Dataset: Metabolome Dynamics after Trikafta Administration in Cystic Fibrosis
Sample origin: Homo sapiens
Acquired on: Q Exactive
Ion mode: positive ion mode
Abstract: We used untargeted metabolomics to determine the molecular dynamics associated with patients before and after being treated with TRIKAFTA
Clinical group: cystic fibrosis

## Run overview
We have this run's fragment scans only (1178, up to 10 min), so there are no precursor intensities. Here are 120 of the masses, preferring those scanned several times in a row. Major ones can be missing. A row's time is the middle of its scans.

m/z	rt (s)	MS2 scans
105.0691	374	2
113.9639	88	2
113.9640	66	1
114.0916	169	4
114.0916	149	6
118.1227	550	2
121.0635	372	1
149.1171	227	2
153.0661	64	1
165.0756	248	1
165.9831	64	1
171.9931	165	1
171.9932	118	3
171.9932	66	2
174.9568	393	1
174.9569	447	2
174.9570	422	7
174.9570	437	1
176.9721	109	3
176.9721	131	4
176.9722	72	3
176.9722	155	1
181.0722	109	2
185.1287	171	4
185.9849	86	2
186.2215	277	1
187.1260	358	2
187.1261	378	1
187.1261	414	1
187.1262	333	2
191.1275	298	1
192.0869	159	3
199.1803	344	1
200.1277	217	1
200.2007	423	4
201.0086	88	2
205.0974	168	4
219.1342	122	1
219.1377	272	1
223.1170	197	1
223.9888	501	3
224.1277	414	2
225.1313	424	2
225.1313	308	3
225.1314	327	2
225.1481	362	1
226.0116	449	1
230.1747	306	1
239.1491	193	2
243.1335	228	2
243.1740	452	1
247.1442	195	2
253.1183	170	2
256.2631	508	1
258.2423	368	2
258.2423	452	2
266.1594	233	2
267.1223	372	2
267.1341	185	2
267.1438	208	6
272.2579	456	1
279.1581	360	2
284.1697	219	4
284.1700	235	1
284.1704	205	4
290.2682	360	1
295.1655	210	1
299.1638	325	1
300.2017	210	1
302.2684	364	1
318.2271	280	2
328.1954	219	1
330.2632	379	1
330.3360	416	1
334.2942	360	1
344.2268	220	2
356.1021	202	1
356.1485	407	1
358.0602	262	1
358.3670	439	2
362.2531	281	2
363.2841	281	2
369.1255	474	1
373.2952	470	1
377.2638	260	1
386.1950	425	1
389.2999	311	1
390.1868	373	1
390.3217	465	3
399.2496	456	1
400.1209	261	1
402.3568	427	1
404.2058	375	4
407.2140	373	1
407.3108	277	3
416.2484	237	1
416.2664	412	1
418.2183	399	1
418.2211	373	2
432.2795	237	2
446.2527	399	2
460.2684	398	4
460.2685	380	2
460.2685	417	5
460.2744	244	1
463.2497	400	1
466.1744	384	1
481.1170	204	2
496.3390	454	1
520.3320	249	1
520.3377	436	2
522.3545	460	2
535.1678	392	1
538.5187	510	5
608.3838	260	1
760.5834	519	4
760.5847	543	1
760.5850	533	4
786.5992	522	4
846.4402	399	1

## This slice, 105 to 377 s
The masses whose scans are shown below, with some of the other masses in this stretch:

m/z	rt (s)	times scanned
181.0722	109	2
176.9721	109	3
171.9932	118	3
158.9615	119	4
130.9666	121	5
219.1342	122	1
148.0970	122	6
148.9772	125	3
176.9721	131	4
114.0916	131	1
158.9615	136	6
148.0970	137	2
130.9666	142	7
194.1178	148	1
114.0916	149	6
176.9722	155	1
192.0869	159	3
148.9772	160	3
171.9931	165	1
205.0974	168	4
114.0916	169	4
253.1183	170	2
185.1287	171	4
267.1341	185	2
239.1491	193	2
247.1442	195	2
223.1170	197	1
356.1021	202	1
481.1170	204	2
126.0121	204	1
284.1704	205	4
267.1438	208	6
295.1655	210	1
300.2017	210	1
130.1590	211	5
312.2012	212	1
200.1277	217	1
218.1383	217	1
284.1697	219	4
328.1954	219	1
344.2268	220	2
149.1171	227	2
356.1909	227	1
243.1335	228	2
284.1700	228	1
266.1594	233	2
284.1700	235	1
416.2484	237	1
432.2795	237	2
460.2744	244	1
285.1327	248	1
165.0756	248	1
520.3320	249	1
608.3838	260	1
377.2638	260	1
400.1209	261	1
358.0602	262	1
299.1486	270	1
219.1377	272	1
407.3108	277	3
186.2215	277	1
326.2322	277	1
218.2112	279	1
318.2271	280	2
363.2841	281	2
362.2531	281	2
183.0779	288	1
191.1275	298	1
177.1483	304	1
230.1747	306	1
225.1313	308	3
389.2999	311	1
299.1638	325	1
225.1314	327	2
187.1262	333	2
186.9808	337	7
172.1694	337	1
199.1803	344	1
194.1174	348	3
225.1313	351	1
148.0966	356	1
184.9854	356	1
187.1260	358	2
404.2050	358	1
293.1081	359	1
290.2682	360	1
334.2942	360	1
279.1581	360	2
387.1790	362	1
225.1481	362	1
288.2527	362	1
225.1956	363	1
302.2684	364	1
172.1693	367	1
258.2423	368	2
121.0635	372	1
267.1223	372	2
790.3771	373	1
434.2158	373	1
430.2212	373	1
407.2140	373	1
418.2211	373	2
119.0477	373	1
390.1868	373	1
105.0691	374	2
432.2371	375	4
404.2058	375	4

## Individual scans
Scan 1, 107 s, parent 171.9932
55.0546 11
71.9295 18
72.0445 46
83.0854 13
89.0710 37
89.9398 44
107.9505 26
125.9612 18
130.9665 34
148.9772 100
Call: Likely inorganic or metal-containing ion.

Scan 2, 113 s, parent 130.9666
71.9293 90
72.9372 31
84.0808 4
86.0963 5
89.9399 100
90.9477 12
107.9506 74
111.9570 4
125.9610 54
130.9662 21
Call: Likely inorganic or metal-containing ion.

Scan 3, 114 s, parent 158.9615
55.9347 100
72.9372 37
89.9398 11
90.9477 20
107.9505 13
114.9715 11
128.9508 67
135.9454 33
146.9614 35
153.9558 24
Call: Likely salt cluster ion.

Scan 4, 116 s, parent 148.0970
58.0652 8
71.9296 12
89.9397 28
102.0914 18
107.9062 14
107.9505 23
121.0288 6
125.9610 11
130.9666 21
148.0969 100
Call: The ion is C6H14NO3+. This scan alone may not settle the call.

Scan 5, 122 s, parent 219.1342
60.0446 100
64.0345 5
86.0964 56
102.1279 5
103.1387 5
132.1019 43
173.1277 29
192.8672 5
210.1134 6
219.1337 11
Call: Tentatively Serylleucine, CC(C)CC(NC(=O)C(N)CO)C(=O)O or a related isomer (C9H18N2O4, [M+H]+).
Annotated peaks:
- 60.0446: C2H6NO+
- 86.0964: C5H12N+
- 102.1279: C6H16N+
- 132.1019: C6H14NO2+ (C3H5NO2 lost)
- 173.1277: C8H17N2O2+ (CH2O2 lost)
- 219.1337: precursor

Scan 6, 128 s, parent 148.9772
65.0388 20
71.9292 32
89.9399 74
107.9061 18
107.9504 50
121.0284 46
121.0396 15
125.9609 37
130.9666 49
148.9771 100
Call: Likely inorganic or metal-containing ion.

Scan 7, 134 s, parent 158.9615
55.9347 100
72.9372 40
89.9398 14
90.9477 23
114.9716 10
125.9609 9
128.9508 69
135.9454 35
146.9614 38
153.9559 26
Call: Likely salt cluster ion.

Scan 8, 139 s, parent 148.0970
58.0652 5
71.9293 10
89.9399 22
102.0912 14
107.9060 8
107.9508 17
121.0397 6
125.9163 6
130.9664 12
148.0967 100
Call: The ion is C6H14NO3+. This scan alone may not settle the call.

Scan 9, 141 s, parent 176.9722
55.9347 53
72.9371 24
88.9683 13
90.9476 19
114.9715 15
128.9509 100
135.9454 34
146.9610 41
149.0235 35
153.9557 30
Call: Likely inorganic or metal-containing ion.

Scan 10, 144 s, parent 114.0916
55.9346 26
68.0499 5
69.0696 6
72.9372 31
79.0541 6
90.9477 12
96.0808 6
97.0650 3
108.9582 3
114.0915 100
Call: Ion C6H12NO+, likely [M+H]+ of C6H11NO; structure open.

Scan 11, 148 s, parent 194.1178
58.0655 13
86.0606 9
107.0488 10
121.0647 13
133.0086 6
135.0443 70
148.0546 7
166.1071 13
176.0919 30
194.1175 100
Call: Ion C11H16NO2+, likely [M+H]+ of C11H15NO2; structure open.
Annotated peaks:
- 58.0655: C3H8N+
- 86.0606: C4H8NO+
- 107.0488: C7H7O+ (C4H9NO lost)
- 121.0647: C8H9O+ (C3H7NO lost)
- 135.0443: C8H7O2+ (C3H9N lost)
- 194.1175: precursor

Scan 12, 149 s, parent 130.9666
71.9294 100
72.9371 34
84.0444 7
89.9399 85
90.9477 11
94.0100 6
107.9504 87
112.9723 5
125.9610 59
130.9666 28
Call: Likely inorganic or metal-containing ion.

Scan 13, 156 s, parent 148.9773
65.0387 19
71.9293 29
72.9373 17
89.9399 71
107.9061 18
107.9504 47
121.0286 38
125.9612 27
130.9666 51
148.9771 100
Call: Likely inorganic or metal-containing ion.

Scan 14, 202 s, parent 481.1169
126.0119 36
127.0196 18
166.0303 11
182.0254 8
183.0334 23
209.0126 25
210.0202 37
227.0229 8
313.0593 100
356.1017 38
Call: Likely iron adduct ion: FeC18H32NO8Cl+.

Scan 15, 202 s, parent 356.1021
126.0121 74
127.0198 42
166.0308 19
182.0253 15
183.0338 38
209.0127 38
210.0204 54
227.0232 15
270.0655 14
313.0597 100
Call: [M+H]+ of C13H17N5O5S; best candidate, uncertain: CC1NC(=O)C1NC(=O)C(=NOC(C)(C)C(=O)O)c1csc(N)n1. Class: Lactams.
Chance of each structure for C13H17N5O5S [M+H]+:
- CC1NC(=O)C1NC(=O)C(=NOC(C)(C)C(=O)O)c1csc(N)n1 68%
- not listed 32%
Annotated peaks:
- 126.0121: C4H4N3S+
- 127.0198: C4H5N3S+•
- 182.0253: C6H6N4OS+•
- 183.0338: C6H7N4OS+
- 209.0127: C7H5N4O2S+
- 210.0204: C7H6N4O2S+•
- 227.0232: C7H7N4O3S+
- 270.0655: C9H12N5O3S+ (C4H6O2 lost)
- 313.0597: C11H13N4O5S+ (C2H5N lost)

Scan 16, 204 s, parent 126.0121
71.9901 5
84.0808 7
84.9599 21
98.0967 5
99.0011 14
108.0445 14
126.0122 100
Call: The ion is C4H4N3S+. Possibly formed in the source.

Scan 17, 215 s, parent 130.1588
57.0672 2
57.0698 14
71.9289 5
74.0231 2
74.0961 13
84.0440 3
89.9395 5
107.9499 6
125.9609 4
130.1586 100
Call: The ion is C8H20N+.

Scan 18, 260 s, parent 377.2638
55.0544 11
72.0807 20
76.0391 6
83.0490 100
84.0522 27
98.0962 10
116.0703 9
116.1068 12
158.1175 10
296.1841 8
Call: Low-mass fragments fit 158.1175 C8H16NO2+, 116.1068 C6H14NO+, 116.0703 C5H10NO2+, 98.0962 C6H12N+, 83.0490 C5H7O+, 76.0391 C2H6NO2+, 72.0807 C4H10N+, 55.0544 C4H7+. Ranked ion formulas (unconfirmed): C18H37N2O6+, score 0.31. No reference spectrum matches.

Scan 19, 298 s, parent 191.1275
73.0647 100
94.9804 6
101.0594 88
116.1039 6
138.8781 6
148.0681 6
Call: Ion C9H19O4+, likely [M+H]+ of C9H18O4; structure open.
Chance of each structure for C9H18O4 [M+H]+:
- 1-(1-methoxypropan-2-yloxy)propan-2-yl acetate, COCC(C)OCC(C)OC(C)=O 43%
- 2-(2-methoxypropoxy)propyl acetate, COC(C)COC(C)COC(C)=O 12%
- not listed 45%
Annotated peaks:
- 73.0647: C4H9O+
- 101.0594: C5H9O2+ (C4H10O2 lost)

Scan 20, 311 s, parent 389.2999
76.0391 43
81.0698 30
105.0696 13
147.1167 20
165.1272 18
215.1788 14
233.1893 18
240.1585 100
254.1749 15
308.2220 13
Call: Low-mass fragments fit 165.1272 C11H17O+, 147.1167 C11H15+, 105.0696 C8H9+, 81.0698 C6H9+, 76.0391 C2H6NO2+. Ranked ion formulas (unconfirmed): C20H41N2O5+, score 0.19. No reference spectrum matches.

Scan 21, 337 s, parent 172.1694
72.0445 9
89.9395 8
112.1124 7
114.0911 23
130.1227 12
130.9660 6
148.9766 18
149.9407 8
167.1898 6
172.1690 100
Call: Ion C10H22NO+, likely [M+H]+ of C10H21NO; structure open.

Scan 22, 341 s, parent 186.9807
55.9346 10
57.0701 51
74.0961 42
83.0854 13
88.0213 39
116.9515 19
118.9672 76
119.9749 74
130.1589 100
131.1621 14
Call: Likely inorganic or metal-containing ion. This scan alone may not settle the call.

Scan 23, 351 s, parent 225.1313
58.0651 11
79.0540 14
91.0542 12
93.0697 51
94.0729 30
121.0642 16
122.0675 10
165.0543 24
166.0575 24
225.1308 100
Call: Neutral losses: C3H9N to 166.0575. Low-mass fragments fit 93.0697 C7H9+, 91.0542 C7H7+, 79.0540 C6H7+, 58.0651 C3H8N+. Commonly read as 91.0542 (benzyl or tropylium), though other structures fit. No formula scored well. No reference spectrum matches.

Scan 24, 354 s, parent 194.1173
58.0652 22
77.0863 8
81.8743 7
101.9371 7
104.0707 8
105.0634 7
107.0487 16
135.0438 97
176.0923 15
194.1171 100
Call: [M]+ of C11H16NO2; best candidate, uncertain: (4-carboxyphenyl)methyl-trimethylazanium, C[N+](C)(C)Cc1ccc(C(=O)O)cc1.
Chance of each structure for C11H16NO2 [M]+:
- (4-carboxyphenyl)methyl-trimethylazanium, C[N+](C)(C)Cc1ccc(C(=O)O)cc1 55%
- (3-carboxyphenyl)methyl-trimethylazanium, C[N+](C)(C)Cc1cccc(C(=O)O)c1 6%
- not listed 39%
Annotated peaks:
- 58.0652: C3H8N+
- 104.0707: C4H10NO2+ (C7H6 lost)
- 107.0487: C7H7O+ (C4H9NO lost)
- 135.0438: C8H7O2+ (C3H9N lost)
- 194.1171: precursor

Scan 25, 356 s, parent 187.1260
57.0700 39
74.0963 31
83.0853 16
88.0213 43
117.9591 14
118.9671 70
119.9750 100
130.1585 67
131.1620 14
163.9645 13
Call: Best ion formula, uncertain: C9H19N2S+. This spectrum alone may not be enough to confirm it.

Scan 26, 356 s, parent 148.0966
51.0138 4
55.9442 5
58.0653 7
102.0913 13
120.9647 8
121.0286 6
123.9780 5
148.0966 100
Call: The ion is C6H14NO3+.

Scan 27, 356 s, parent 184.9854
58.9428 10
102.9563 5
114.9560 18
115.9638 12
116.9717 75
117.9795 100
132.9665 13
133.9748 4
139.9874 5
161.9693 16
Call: Likely inorganic or metal-containing ion.

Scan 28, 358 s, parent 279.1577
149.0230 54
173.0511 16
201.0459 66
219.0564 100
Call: The ion is C16H23O4+.

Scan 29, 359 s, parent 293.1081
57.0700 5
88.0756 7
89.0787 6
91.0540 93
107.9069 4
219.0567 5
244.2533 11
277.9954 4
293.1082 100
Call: Likely Benzyldiphenylphosphine oxide, O=P(Cc1ccccc1)(c1ccccc1)c1ccccc1 (C19H17OP, [M+H]+).

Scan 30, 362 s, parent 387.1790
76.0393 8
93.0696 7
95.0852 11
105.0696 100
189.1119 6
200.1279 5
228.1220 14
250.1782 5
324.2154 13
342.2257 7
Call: [M+H]+ of C22H26O6; best candidate, uncertain: Cc1ccc(C2OC3COC(c4ccc(C)cc4)OC3C(C(O)CO)O2)cc1.
Chance of each structure for C22H26O6 [M+H]+:
- Cc1ccc(C2OC3COC(c4ccc(C)cc4)OC3C(C(O)CO)O2)cc1 59%
- not listed 41%
Annotated peaks:
- 93.0696: C7H9+
- 95.0852: C7H11+
- 105.0696: C8H9+
- 189.1119: C9H17O4+

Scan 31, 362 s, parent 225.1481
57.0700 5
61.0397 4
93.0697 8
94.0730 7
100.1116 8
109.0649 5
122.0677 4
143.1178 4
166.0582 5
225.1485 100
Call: Ion C13H21O3+, likely [M+H]+ of C13H20O3; structure open.

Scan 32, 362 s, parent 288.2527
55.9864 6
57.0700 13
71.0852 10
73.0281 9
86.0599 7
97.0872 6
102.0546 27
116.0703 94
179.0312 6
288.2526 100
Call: Likely 2-(dodecylamino)-3-hydroxybutanoic acid, CCCCCCCCCCCCNC(C(=O)O)C(C)O or a close isomer (C16H33NO3, [M+H]+).
Chance of each structure for C16H33NO3 [M+H]+:
- 2-(dodecylamino)-3-hydroxybutanoic acid, CCCCCCCCCCCCNC(C(=O)O)C(C)O 34%
- 3-[2-hydroxydodecyl(methyl)amino]propanoic acid, CCCCCCCCCCC(O)CN(C)CCC(=O)O 6%
- not listed 60%
Annotated peaks:
- 57.0700: C4H9+
- 71.0852: C5H11+
- 73.0281: C3H5O2+
- 86.0599: C4H8NO+
- 102.0546: C4H8NO2+
- 116.0703: C5H10NO2+
- 288.2526: precursor

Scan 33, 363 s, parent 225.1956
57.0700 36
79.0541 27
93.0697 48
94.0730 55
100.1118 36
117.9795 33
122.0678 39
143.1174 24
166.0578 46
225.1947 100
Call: The ion is C13H25N2O+.

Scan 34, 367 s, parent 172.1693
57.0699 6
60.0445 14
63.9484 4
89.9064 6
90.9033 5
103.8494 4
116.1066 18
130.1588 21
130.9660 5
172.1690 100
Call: [M+H]+ of C10H21NO; best candidate, uncertain: N,N-Dibutylacetamide, CCCCN(CCCC)C(C)=O.
Chance of each structure for C10H21NO [M+H]+:
- N,N-Dibutylacetamide, CCCCN(CCCC)C(C)=O 69%
- not listed 31%
Annotated peaks:
- 57.0699: C4H9+
- 60.0445: C2H6NO+
- 116.1066: C6H14NO+ (C4H8 lost)
- 130.1588: C8H20N+ (C2H2O lost)
- 172.1690: precursor

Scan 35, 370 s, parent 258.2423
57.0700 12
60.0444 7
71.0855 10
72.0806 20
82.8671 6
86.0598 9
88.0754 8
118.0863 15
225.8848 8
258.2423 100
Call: [M+H]+ of C15H31NO2; best candidate, uncertain: CCCCCCCCC(C)NC(C(=O)O)C(C)C.
Chance of each structure for C15H31NO2 [M+H]+:
- CCCCCCCCC(C)NC(C(=O)O)C(C)C 67%
- not listed 33%
Annotated peaks:
- 57.0700: C4H9+
- 60.0444: C2H6NO+
- 71.0855: C5H11+
- 72.0806: C4H10N+
- 86.0598: C4H8NO+
- 88.0754: C4H10NO+
- 118.0863: C5H12NO2+
- 258.2423: precursor

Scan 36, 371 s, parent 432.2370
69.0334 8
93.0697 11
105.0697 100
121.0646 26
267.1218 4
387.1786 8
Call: Best ion formula, uncertain: C24H34NO6+.
Annotated peaks:
- 69.0334: C4H5O+
- 93.0697: C7H9+
- 105.0697: C8H9+
- 121.0646: C8H9O+
- 267.1218: C14H19O5+
- 387.1786: C22H27O6+ (C2H7N lost)

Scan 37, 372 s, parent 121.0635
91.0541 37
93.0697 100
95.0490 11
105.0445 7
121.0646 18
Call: Neutral losses: CO to 93.0697, CH2O to 91.0541. Low-mass fragments fit 105.0445 C6H5N2+, 95.0490 C6H7O+, 93.0697 C7H9+, 91.0541 C7H7+. Commonly read as 91.0541 (benzyl or tropylium), though other structures fit. No formula scored well. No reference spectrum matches.

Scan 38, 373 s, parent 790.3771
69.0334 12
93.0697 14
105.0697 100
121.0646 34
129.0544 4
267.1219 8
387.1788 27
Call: Low-mass fragments fit 121.0646 C8H9O+, 105.0697 C8H9+, 93.0697 C7H9+, 69.0334 C4H5O+. No formula scored well. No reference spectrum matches.

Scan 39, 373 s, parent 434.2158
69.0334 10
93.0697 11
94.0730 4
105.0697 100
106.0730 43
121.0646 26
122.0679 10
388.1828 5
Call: Low-mass fragments fit 121.0646 C8H9O+, 105.0697 C8H9+, 93.0697 C7H9+, 69.0334 C4H5O+. No formula scored well. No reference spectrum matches.

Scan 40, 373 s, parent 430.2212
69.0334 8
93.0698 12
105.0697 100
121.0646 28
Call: Ranked ion formulas (unconfirmed): C24H32NO6+, score 0.84. If C24H32NO6+: fragments: 121.0646 C8H9O+, 105.0697 C8H9+, 93.0698 C7H9+, 69.0334 C4H5O+. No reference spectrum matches.

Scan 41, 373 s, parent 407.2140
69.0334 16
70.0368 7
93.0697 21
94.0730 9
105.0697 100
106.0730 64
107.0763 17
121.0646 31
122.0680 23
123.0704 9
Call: Low-mass fragments fit 121.0646 C8H9O+, 105.0697 C8H9+, 93.0697 C7H9+, 69.0334 C4H5O+. Ranked ion formulas (unconfirmed): C16H31N4O8+, score 0.12. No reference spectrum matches.

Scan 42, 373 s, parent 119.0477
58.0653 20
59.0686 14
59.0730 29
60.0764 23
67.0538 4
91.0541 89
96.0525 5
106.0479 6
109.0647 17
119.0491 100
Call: Ion C8H7O+, likely [M+H]+ of C8H6O; structure open.

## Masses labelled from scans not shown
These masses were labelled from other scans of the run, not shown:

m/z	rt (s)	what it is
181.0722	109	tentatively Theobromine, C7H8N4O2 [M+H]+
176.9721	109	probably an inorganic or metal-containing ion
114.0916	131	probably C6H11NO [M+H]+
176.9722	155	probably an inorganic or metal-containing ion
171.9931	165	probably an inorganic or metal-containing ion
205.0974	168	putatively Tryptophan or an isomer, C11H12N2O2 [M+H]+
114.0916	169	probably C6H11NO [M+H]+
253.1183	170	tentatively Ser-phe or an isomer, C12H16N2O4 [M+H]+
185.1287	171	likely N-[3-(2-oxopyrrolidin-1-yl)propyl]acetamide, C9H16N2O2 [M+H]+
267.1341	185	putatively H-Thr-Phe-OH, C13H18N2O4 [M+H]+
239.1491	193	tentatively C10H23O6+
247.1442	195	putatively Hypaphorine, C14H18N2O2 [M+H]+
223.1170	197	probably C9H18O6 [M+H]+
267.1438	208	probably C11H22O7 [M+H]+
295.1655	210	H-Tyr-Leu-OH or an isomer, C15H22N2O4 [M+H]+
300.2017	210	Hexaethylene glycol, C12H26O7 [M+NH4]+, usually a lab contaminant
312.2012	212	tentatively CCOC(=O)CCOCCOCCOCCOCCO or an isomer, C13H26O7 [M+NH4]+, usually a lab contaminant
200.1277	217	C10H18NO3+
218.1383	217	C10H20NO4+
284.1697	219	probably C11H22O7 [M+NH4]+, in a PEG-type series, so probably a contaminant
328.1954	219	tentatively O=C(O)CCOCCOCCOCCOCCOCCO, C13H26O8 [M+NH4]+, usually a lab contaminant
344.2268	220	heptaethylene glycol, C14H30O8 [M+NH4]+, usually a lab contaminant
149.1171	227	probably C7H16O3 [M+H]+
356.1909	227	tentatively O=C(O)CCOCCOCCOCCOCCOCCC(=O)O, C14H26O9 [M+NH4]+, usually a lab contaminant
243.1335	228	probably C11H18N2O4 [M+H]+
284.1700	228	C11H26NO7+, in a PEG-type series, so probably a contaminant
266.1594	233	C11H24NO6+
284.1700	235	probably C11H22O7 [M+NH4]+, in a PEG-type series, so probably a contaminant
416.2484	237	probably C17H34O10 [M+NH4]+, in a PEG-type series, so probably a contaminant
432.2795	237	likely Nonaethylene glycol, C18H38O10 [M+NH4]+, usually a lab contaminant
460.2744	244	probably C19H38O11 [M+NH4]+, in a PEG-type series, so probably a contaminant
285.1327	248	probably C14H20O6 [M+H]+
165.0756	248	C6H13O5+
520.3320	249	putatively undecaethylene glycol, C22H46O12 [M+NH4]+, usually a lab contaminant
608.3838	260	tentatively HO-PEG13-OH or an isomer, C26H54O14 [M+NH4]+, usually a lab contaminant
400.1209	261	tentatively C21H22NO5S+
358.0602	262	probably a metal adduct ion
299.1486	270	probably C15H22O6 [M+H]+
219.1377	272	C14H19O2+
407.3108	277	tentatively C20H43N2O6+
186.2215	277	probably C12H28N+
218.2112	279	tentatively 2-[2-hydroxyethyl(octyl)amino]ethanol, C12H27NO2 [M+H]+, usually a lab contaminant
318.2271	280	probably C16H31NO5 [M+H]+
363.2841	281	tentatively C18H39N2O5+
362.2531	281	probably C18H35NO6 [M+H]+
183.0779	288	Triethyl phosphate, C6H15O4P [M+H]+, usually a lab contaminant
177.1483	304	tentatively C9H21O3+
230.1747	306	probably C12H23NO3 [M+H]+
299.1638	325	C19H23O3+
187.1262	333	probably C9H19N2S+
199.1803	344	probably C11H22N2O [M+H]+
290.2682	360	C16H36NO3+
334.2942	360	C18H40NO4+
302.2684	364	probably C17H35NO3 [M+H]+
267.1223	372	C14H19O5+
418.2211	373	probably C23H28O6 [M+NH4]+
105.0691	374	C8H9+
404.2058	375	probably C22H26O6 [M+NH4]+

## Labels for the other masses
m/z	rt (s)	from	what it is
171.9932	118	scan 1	probably an inorganic or metal-containing ion
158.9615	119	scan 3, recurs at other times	probably a salt cluster ion (perhaps background, or a peak's tail)
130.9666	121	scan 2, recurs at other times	probably an inorganic or metal-containing ion (perhaps background, or a peak's tail)
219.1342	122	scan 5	tentatively Serylleucine or an isomer, C9H18N2O4 [M+H]+
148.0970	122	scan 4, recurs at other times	probably C6H14NO3+ (perhaps background, or a peak's tail)
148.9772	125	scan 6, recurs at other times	probably an inorganic or metal-containing ion (perhaps background, or a peak's tail)
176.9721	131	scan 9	probably an inorganic or metal-containing ion
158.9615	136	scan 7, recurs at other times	probably a salt cluster ion (perhaps background, or a peak's tail)
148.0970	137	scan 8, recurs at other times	probably C6H14NO3+ (perhaps background, or a peak's tail)
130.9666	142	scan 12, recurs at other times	probably an inorganic or metal-containing ion (perhaps background, or a peak's tail)
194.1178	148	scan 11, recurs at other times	probably C11H15NO2 [M+H]+ (perhaps background, or a peak's tail)
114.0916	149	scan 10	probably C6H11NO [M+H]+
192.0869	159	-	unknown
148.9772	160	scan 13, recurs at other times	probably an inorganic or metal-containing ion (perhaps background, or a peak's tail)
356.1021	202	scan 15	tentatively CC1NC(=O)C1NC(=O)C(=NOC(C)(C)C(=O)O)c1csc(N)n1, C13H17N5O5S [M+H]+
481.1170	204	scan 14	probably an iron adduct ion
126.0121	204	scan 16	probably C4H4N3S+
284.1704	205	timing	probably [M+NH4]+ of the molecule that gives 267.1438 (C11H22O7)
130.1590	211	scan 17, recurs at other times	probably C8H20N+ (perhaps background, or a peak's tail)
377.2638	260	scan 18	unknown
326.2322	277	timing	probably [M+H-2H2O]+ of the molecule that gives 362.2531 (C18H35NO6)
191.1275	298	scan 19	probably C9H18O4 [M+H]+
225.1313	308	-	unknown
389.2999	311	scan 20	unknown
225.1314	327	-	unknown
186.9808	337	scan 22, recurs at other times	probably an inorganic or metal-containing ion (perhaps background, or a peak's tail)
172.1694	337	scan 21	probably C10H21NO [M+H]+
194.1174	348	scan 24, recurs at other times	tentatively (4-carboxyphenyl)methyl-trimethylazanium, C11H16NO2 [M]+, usually a lab contaminant (perhaps background, or a peak's tail)
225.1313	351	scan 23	unknown
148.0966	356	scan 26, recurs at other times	probably C6H14NO3+ (perhaps background, or a peak's tail)
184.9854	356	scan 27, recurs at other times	probably an inorganic or metal-containing ion (perhaps background, or a peak's tail)
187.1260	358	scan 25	tentatively C9H19N2S+
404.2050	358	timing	probably [M+NH4]+ of the molecule that gives 387.1790 (C22H26O6)
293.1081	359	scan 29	likely Benzyldiphenylphosphine oxide, C19H17OP [M+H]+, usually a lab contaminant
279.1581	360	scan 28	probably C16H23O4+
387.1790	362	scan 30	tentatively Cc1ccc(C2OC3COC(c4ccc(C)cc4)OC3C(C(O)CO)O2)cc1, C22H26O6 [M+H]+
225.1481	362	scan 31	probably C13H20O3 [M+H]+
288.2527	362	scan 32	likely 2-(dodecylamino)-3-hydroxybutanoic acid or an isomer, C16H33NO3 [M+H]+
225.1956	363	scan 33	probably C13H25N2O+
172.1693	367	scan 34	tentatively N,N-Dibutylacetamide, C10H21NO [M+H]+, usually a lab contaminant
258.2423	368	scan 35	tentatively CCCCCCCCC(C)NC(C(=O)O)C(C)C, C15H31NO2 [M+H]+
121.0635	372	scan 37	unknown
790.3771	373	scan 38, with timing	probably [2M+NH4]+ of the molecule that gives 404.2058 (C22H26O6)
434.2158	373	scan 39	unknown
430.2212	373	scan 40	unknown
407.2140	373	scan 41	unknown
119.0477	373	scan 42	probably C8H6O [M+H]+
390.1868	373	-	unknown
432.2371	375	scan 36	tentatively C24H34NO6+

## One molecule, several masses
- At 208 s, 2 masses probably come from one molecule, C11H22O7: 267.1438 [M+H]+ and 284.1704 [M+NH4]+.
- At 281 s, 2 masses probably come from one molecule, C18H35NO6: 362.2531 [M+H]+ and 326.2322 [M+H-2H2O]+.
- At 362 s, 2 masses probably come from one molecule, tentatively Cc1ccc(C2OC3COC(c4ccc(C)cc4)OC3C(C(O)CO)O2)cc1 (C22H26O6): 387.1790 [M+H]+ and 404.2050 [M+NH4]+.
- At 375 s, 2 masses probably come from one molecule, C22H26O6: 404.2058 [M+NH4]+ and 790.3771 [2M+NH4]+.